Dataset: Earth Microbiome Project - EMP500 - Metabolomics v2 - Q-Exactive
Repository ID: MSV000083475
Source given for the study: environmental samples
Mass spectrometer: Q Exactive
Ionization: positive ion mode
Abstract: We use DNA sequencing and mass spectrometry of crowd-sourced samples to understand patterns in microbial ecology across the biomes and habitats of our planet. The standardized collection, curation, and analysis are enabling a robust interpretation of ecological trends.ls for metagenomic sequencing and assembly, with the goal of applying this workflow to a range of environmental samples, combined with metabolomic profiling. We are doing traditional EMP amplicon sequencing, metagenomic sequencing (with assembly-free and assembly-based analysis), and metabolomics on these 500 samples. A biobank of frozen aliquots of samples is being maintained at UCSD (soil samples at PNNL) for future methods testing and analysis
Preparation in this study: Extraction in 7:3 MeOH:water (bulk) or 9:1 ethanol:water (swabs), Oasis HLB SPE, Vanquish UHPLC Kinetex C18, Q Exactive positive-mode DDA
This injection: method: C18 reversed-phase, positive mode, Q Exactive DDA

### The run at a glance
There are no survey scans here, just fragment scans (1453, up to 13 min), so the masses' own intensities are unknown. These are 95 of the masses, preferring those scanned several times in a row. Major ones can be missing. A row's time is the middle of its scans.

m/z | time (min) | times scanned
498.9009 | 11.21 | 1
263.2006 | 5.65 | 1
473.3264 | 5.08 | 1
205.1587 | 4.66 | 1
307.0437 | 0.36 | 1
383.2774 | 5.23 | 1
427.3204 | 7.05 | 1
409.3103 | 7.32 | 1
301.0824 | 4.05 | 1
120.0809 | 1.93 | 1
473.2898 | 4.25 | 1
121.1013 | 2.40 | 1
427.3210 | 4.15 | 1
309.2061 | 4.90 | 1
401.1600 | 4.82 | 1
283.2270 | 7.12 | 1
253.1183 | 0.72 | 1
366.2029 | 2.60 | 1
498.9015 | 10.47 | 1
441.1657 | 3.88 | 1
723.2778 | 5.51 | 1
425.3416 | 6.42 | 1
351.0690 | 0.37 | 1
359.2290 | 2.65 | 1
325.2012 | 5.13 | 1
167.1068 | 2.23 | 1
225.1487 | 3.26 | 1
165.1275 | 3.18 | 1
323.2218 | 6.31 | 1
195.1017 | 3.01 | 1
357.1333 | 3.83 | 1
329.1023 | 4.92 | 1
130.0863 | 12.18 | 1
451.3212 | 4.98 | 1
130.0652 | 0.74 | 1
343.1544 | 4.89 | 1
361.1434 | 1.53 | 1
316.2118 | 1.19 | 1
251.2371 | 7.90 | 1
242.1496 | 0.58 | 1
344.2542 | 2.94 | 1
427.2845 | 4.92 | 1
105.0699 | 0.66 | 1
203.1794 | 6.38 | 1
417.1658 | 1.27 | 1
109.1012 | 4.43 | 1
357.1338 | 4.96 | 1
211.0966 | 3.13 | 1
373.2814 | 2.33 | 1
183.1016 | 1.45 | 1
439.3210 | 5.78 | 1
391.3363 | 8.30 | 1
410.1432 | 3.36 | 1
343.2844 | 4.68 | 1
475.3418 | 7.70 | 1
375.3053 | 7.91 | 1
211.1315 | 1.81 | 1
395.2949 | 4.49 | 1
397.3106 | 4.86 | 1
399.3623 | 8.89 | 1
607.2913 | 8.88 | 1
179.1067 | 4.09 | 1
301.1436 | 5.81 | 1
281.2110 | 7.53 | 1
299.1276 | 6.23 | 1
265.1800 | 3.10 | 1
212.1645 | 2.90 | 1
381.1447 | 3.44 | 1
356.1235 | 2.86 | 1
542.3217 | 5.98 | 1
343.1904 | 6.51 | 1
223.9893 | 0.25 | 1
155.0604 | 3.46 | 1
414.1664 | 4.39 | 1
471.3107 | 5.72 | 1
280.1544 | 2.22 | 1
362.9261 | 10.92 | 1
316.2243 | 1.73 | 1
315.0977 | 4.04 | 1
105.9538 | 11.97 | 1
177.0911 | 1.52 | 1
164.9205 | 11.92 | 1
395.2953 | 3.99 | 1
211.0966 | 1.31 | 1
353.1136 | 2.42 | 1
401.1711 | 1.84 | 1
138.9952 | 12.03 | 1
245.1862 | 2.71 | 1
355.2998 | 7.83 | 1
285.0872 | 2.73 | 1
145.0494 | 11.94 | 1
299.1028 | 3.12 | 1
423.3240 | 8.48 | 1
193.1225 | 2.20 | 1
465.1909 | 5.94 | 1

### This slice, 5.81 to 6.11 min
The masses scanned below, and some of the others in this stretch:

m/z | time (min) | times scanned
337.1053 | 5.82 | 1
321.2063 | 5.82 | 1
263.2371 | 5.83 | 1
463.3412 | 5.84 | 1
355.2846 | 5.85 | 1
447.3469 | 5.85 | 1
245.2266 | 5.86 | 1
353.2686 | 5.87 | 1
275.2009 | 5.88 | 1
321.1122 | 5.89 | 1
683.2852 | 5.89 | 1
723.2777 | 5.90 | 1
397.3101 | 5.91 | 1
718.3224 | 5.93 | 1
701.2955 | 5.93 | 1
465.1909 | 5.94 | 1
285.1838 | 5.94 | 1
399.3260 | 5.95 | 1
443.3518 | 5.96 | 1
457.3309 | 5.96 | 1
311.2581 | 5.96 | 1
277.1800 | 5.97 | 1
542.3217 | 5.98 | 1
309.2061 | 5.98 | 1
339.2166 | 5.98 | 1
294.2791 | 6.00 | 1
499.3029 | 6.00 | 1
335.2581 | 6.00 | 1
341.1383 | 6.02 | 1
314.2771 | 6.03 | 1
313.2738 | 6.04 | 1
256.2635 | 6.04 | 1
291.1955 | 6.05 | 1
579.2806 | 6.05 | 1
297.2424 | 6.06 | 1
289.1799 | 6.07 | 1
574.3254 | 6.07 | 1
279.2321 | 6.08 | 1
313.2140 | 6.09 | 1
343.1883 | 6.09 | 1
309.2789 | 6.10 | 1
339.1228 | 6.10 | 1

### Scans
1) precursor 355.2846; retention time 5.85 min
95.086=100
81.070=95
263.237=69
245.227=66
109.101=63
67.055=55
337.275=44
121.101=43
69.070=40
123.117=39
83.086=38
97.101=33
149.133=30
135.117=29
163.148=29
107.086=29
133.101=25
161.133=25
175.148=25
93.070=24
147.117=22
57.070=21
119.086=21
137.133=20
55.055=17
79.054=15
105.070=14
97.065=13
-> Likely formula C21H38O4 ([M+H]+, ion C21H39O4+).
Annotated peaks:
  337.275 C21H37O3+
  263.237 C18H31O+
  245.227 C18H29+
  175.148 C13H19+
  163.148 C12H19+
  161.133 C12H17+
  149.133 C11H17+
  137.133 C10H17+
  123.117 C9H15+
  119.086 C9H11+
  109.101 C8H13+
  107.086 C8H11+
  105.070 C8H9+
  97.101 C7H13+
  97.065 C6H9O+
  95.086 C7H11+
  93.070 C7H9+
  83.086 C6H11+
  81.070 C6H9+
  79.054 C6H7+
  69.070 C5H9+
  67.055 C5H7+
  57.070 C4H9+
  55.055 C4H7+

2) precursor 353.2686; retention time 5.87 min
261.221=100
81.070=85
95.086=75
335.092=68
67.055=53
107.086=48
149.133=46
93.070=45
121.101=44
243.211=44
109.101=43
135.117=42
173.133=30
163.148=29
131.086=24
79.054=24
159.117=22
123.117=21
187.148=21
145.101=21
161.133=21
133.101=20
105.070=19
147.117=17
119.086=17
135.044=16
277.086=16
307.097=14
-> Tentatively the lipid MG 18:3 (C21H36O4, [M+H]+).
Annotated peaks:
  261.221 C18H29O+
  243.211 C18H27+
  187.148 C14H19+
  173.133 C13H17+
  163.148 C12H19+
  161.133 C12H17+
  159.117 C12H15+
  149.133 C11H17+
  135.044 C8H7O2+
  131.086 C10H11+
  123.117 C9H15+
  119.086 C9H11+
  109.101 C8H13+
  107.086 C8H11+
  105.070 C8H9+
  95.086 C7H11+
  93.070 C7H9+
  81.070 C6H9+
  79.054 C6H7+
  67.055 C5H7+

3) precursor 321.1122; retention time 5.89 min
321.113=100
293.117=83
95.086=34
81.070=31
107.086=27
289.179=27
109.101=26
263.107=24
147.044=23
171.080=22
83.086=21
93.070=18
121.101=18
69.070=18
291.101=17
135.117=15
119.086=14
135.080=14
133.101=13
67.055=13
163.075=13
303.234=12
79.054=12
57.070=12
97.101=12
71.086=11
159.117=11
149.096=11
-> Ion formula probably C20H17O4+.
Annotated peaks:
  321.113 precursor
  293.117 C19H17O3+
  291.101 C19H15O3+
  263.107 C18H15O2+
  171.080 C12H11O+
  163.075 C10H11O2+
  147.044 C9H7O2+
  135.080 C9H11O+
  119.086 C9H11+
  107.086 C8H11+
  93.070 C7H9+
  81.070 C6H9+
  79.054 C6H7+
  69.070 C5H9+
  67.055 C5H7+
  57.070 C4H9+

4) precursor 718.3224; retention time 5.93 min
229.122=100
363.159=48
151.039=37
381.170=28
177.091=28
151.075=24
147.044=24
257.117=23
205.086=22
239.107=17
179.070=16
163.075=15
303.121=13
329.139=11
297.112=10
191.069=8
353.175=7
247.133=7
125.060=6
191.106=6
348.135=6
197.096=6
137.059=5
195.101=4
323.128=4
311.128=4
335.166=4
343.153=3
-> Ion formula probably C40H48NO11+. Another ion of the same compound would help confirm this.
Annotated peaks:
  381.170 C23H25O5+
  363.159 C23H23O4+
  353.175 C22H25O4+
  329.139 C19H21O5+
  297.112 C18H17O4+
  257.117 C16H17O3+
  247.133 C15H19O3+
  239.107 C16H15O2+
  229.122 C15H17O2+
  205.086 C12H13O3+
  197.096 C14H13O+
  195.101 C11H15O3+
  191.106 C12H15O2+
  191.069 C11H11O3+
  179.070 C10H11O3+
  177.091 C11H13O2+
  163.075 C10H11O2+
  151.075 C9H11O2+
  151.039 C8H7O3+
  147.044 C9H7O2+
  137.059 C8H9O2+
  125.060 C7H9O2+

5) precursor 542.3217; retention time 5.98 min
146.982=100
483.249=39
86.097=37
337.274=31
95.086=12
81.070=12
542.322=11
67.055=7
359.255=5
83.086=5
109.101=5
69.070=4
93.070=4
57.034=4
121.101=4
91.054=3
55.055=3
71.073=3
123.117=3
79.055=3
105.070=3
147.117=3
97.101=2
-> Likely formula C26H50NO7P ([M+Na]+, ion C26H50NNaO7P+). Class: Glycerophospholipids.
Annotated peaks:
  542.322 precursor
  483.249 C23H41NaO7P+
  359.255 C21H36NaO3+
  337.274 C21H37O3+
  146.982 C2H5NaO4P+
  109.101 C8H13+
  95.086 C7H11+
  93.070 C7H9+
  86.097 C5H12N+
  83.086 C6H11+
  81.070 C6H9+
  69.070 C5H9+
  67.055 C5H7+

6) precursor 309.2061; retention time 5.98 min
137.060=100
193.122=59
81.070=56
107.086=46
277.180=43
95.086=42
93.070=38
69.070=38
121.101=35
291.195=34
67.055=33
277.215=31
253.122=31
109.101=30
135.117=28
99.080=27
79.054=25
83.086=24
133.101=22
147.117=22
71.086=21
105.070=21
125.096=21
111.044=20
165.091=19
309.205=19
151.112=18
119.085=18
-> Level 3: related to FA 18:3;O, with +O -H2 (+13.9793 Da). Likely C18H28O4, observed as [M+H]+. Treat the relationship as a lead only.
Annotated peaks:
  309.205 precursor
  291.195 C18H27O3+
  193.122 C12H17O2+
  165.091 C10H13O2+
  151.112 C10H15O+
  137.060 C8H9O2+
  125.096 C8H13O+
  119.085 C9H11+
  111.044 C6H7O2+
  109.101 C8H13+
  107.086 C8H11+
  105.070 C8H9+
  99.080 C6H11O+
  95.086 C7H11+
  93.070 C7H9+
  83.086 C6H11+
  81.070 C6H9+
  79.054 C6H7+
  71.086 C5H11+
  69.070 C5H9+
  67.055 C5H7+

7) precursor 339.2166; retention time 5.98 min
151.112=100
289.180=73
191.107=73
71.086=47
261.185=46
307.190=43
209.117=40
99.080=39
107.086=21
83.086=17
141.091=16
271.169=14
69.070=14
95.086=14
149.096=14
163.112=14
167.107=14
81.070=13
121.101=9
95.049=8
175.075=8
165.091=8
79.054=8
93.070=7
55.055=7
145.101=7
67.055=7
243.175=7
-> Ion formula C19H31O5+; adduct and structure open.
Annotated peaks:
  307.190 C18H27O4+
  289.180 C18H25O3+
  271.169 C18H23O2+
  261.185 C17H25O2+
  243.175 C17H23O+
  209.117 C12H17O3+
  191.107 C12H15O2+
  175.075 C11H11O2+
  167.107 C10H15O2+
  165.091 C10H13O2+
  163.112 C11H15O+
  151.112 C10H15O+
  149.096 C10H13O+
  141.091 C8H13O2+
  107.086 C8H11+
  99.080 C6H11O+
  95.086 C7H11+
  95.049 C6H7O+
  93.070 C7H9+
  83.086 C6H11+
  81.070 C6H9+
  79.054 C6H7+
  71.086 C5H11+
  69.070 C5H9+
  67.055 C5H7+
  55.055 C4H7+

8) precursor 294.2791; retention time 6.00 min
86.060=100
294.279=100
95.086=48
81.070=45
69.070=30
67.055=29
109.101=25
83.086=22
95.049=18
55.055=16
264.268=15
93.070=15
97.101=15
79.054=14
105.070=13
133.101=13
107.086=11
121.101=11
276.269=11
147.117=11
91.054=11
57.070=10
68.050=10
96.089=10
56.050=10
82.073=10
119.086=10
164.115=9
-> Ion formula C19H36NO+; adduct and structure open.
Annotated peaks:
  294.279 precursor
  276.269 C19H34N+
  264.268 C18H34N+
  119.086 C9H11+
  109.101 C8H13+
  107.086 C8H11+
  105.070 C8H9+
  97.101 C7H13+
  95.086 C7H11+
  95.049 C6H7O+
  93.070 C7H9+
  91.054 C7H7+
  86.060 C4H8NO+
  83.086 C6H11+
  81.070 C6H9+
  79.054 C6H7+
  69.070 C5H9+
  68.050 C4H6N+
  67.055 C5H7+
  57.070 C4H9+
  56.050 C3H6N+
  55.055 C4H7+

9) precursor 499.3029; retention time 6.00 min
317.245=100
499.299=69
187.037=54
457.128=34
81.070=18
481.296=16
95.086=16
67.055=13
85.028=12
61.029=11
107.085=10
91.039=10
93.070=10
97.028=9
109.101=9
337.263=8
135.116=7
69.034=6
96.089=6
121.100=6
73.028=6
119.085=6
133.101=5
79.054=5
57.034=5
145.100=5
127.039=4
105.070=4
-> Small ions: 109.101 C8H13+, 107.085 C8H11+, 97.028 C5H5O2+, 95.086 C7H11+, 93.070 C7H9+, 91.039 C3H7O3+, 85.028 C4H5O2+, 81.070 C6H9+, 79.054 C6H7+, 73.028 C3H5O2+, 69.034 C4H5O+, 67.055 C5H7+, 61.029 C2H5O2+, 57.034 C3H5O+. No confident formula. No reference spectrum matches.

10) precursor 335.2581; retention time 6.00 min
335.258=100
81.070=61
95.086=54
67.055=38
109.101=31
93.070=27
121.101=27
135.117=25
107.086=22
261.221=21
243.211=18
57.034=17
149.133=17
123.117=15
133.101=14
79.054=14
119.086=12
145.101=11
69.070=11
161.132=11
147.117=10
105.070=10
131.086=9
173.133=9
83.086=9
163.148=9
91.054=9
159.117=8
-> Ion formula C21H35O3+; adduct and structure open.
Annotated peaks:
  335.258 precursor
  261.221 C18H29O+
  243.211 C18H27+
  173.133 C13H17+
  163.148 C12H19+
  161.132 C12H17+
  159.117 C12H15+
  149.133 C11H17+
  131.086 C10H11+
  123.117 C9H15+
  119.086 C9H11+
  109.101 C8H13+
  107.086 C8H11+
  105.070 C8H9+
  95.086 C7H11+
  93.070 C7H9+
  91.054 C7H7+
  83.086 C6H11+
  81.070 C6H9+
  79.054 C6H7+
  69.070 C5H9+
  67.055 C5H7+
  57.034 C3H5O+

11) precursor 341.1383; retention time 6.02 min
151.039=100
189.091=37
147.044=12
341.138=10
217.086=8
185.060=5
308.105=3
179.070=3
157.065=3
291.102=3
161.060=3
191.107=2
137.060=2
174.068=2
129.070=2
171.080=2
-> Ion formula C20H21O5+; adduct and structure open.
Chance of each structure:
  COc1cc(C(=O)C(C)C(C)C(=O)c2ccc(O)c(OC)c2)ccc1O as [M+H-H2O]+ 0.15
  COc1cc(C(=O)C2COC(c3ccc(O)c(OC)c3)C2C)ccc1O as [M+H-H2O]+ 0.05
  alpha-guaiaconic acid, COc1cc(-c2oc(-c3ccc(O)c(OC)c3)c(C)c2C)ccc1O as [M+H]+ 0.04
  none of these 0.76
Annotated peaks:
  341.138 precursor
  217.086 C13H13O3+
  189.091 C12H13O2+
  185.060 C12H9O2+
  151.039 C8H7O3+
  147.044 C9H7O2+

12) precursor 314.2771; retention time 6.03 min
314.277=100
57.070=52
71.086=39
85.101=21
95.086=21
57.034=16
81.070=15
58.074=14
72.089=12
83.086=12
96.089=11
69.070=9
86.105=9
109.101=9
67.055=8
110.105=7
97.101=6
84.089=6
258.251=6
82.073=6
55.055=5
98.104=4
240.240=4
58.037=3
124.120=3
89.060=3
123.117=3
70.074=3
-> Ion formula C19H37O3+; adduct and structure open. Class: Fatty Acyls. The selected precursor is its M+1 isotope peak.

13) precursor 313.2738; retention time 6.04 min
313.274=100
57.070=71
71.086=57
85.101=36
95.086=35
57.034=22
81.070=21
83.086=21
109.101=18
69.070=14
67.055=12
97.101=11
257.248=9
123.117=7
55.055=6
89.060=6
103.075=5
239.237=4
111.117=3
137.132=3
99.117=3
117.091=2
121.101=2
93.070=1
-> Ion formula C19H37O3+; adduct and structure open. Class: Glycerolipids.
Annotated peaks:
  313.274 precursor
  257.248 C16H33O2+
  239.237 C16H31O+
  123.117 C9H15+
  111.117 C8H15+
  109.101 C8H13+
  103.075 C5H11O2+
  97.101 C7H13+
  95.086 C7H11+
  85.101 C6H13+
  83.086 C6H11+
  81.070 C6H9+
  71.086 C5H11+
  69.070 C5H9+
  67.055 C5H7+
  57.070 C4H9+
  57.034 C3H5O+
  55.055 C4H7+

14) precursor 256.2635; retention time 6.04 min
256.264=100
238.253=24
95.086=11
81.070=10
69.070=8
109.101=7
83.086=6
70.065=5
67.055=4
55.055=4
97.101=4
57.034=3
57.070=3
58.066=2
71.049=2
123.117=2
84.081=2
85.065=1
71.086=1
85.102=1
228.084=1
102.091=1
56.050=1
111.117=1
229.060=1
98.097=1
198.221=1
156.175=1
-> Ion formula C16H34NO+; adduct and structure open.
Annotated peaks:
  256.264 precursor
  238.253 C16H32N+
  123.117 C9H15+
  109.101 C8H13+
  102.091 C5H12NO+
  97.101 C7H13+
  95.086 C7H11+
  85.102 C6H13+
  85.065 C5H9O+
  84.081 C5H10N+
  83.086 C6H11+
  81.070 C6H9+
  71.086 C5H11+
  71.049 C4H7O+
  70.065 C4H8N+
  69.070 C5H9+
  67.055 C5H7+
  58.066 C3H8N+
  57.070 C4H9+
  57.034 C3H5O+
  56.050 C3H6N+
  55.055 C4H7+

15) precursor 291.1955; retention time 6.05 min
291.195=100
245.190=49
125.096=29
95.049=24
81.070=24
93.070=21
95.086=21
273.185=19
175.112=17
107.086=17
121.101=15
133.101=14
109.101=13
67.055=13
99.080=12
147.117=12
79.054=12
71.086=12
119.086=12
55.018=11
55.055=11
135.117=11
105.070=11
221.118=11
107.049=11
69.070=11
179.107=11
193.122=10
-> Level 3: related to FA 18:3;O, with -H4 (-4.0313 Da). Likely C18H26O3, observed as [M+H]+. The link is tentative.
Annotated peaks:
  291.195 precursor
  273.185 C18H25O2+
  245.190 C17H25O+
  175.112 C12H15O+
  125.096 C8H13O+
  119.086 C9H11+
  109.101 C8H13+
  107.086 C8H11+
  107.049 C7H7O+
  105.070 C8H9+
  99.080 C6H11O+
  95.086 C7H11+
  95.049 C6H7O+
  93.070 C7H9+
  81.070 C6H9+
  79.054 C6H7+
  71.086 C5H11+
  69.070 C5H9+
  67.055 C5H7+
  55.055 C4H7+

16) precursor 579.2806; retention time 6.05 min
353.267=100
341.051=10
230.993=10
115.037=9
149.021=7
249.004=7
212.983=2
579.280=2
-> Likely the lipid SQMG 16:0 (C25H48O11S, [M+Na]+).
Annotated peaks:
  579.280 precursor
  353.267 C19H38NaO4+
  341.051 C9H18NaO10S+
  115.037 C3H8NaO3+

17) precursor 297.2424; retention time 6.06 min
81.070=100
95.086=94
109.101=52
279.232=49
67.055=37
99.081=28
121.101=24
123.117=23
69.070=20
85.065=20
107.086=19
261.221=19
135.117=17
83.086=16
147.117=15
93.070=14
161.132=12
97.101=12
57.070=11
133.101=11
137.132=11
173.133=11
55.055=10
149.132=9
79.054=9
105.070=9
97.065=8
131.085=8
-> Ion formula C18H33O3+; adduct and structure open.
Annotated peaks:
  279.232 C18H31O2+
  261.221 C18H29O+
  161.132 C12H17+
  149.132 C11H17+
  137.132 C10H17+
  131.085 C10H11+
  123.117 C9H15+
  109.101 C8H13+
  107.086 C8H11+
  105.070 C8H9+
  99.081 C6H11O+
  97.101 C7H13+
  97.065 C6H9O+
  95.086 C7H11+
  93.070 C7H9+
  85.065 C5H9O+
  83.086 C6H11+
  81.070 C6H9+
  79.054 C6H7+
  69.070 C5H9+
  67.055 C5H7+
  57.070 C4H9+
  55.055 C4H7+

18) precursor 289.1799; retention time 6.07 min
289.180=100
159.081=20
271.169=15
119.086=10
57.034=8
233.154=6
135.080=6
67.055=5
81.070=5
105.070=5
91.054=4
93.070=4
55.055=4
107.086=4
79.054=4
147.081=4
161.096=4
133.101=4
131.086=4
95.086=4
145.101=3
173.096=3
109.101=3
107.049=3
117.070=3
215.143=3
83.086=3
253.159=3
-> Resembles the [M+H-H2O]+ spectrum of FA 18:4;O (m/z 275.2006); the precursor differs by +O -H2. Ion formula C18H25O3+. The scaffold is a hypothesis.
Annotated peaks:
  289.180 precursor
  271.169 C18H23O2+
  233.154 C15H21O2+
  173.096 C12H13O+
  161.096 C11H13O+
  159.081 C11H11O+
  147.081 C10H11O+
  135.080 C9H11O+
  131.086 C10H11+
  119.086 C9H11+
  117.070 C9H9+
  109.101 C8H13+
  107.086 C8H11+
  107.049 C7H7O+
  105.070 C8H9+
  95.086 C7H11+
  93.070 C7H9+
  91.054 C7H7+
  83.086 C6H11+
  81.070 C6H9+
  79.054 C6H7+
  67.055 C5H7+
  57.034 C3H5O+
  55.055 C4H7+

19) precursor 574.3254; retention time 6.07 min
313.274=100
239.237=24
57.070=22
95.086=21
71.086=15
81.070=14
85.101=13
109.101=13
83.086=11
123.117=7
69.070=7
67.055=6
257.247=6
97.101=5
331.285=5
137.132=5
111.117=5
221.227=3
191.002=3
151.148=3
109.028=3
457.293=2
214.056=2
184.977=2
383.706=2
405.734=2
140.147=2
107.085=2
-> Comes out with scan 16, and the two masses fit one molecule, C25H48O11S, as [M+Na]+ there and [M+NH4]+ here. Tentatively the lipid SQMG 16:0 (C25H48O11S, [M+NH4]+).
Annotated peaks:
  331.285 C19H39O4+
  313.274 C19H37O3+
  257.247 C16H33O2+
  239.237 C16H31O+
  137.132 C10H17+
  123.117 C9H15+
  111.117 C8H15+
  109.101 C8H13+
  97.101 C7H13+
  95.086 C7H11+
  85.101 C6H13+
  83.086 C6H11+
  81.070 C6H9+
  71.086 C5H11+
  69.070 C5H9+
  67.055 C5H7+
  57.070 C4H9+

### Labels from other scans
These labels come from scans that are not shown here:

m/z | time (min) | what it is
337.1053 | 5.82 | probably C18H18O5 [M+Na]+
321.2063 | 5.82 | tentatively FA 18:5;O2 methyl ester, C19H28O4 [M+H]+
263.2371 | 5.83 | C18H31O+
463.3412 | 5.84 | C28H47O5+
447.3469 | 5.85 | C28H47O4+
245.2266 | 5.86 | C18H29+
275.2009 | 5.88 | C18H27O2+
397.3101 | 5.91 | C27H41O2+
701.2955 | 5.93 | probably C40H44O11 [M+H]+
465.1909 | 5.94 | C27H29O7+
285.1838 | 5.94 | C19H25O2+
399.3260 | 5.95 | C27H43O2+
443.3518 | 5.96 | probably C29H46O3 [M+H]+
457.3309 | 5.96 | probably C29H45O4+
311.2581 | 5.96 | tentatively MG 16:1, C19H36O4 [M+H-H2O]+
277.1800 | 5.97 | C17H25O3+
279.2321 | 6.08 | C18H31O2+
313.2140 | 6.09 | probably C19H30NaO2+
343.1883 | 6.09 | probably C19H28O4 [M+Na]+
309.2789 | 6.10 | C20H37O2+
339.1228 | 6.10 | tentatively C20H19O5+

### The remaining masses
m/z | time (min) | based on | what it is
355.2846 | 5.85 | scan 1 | probably C21H38O4 [M+H]+
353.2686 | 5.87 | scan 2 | tentatively MG 18:3, C21H36O4 [M+H]+
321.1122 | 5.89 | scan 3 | tentatively C20H17O4+
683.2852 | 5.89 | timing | probably [M+H-H2O]+ of the molecule that gives 701.2955 (C40H44O11)
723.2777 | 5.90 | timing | probably [M+Na]+ of the molecule that gives 701.2955 (C40H44O11)
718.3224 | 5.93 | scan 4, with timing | probably [M+NH4]+ of the molecule that gives 701.2955 (C40H44O11)
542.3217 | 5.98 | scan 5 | probably C26H50NO7P [M+Na]+
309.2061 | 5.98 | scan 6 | probably C18H28O4 [M+H]+
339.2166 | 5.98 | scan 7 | C19H31O5+
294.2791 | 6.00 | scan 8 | C19H36NO+
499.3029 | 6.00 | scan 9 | no label
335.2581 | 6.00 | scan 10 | C21H35O3+
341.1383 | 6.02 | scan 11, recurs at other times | C20H21O5+ (perhaps background, or a peak's tail)
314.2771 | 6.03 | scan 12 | perhaps an isotope peak of C19H37O3+
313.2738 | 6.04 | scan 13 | C19H37O3+
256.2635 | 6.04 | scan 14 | C16H34NO+
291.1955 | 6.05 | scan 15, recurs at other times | probably C18H26O3 [M+H]+ (perhaps background, or a peak's tail)
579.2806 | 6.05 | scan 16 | likely SQMG 16:0, C25H48O11S [M+Na]+
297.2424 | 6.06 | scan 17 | C18H33O3+
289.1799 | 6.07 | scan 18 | C18H25O3+
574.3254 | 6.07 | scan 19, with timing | probably [M+NH4]+ of the molecule that gives 579.2806 (likely SQMG 16:0)

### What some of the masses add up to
- At 5.93 min, 4 masses probably come from one molecule, C40H44O11: 701.2955 [M+H]+, 723.2777 [M+Na]+, 718.3224 [M+NH4]+ and 683.2852 [M+H-H2O]+.
- At 6.05 min, 2 masses probably come from one molecule, likely SQMG 16:0 (C25H48O11S): 579.2806 [M+Na]+ and 574.3254 [M+NH4]+.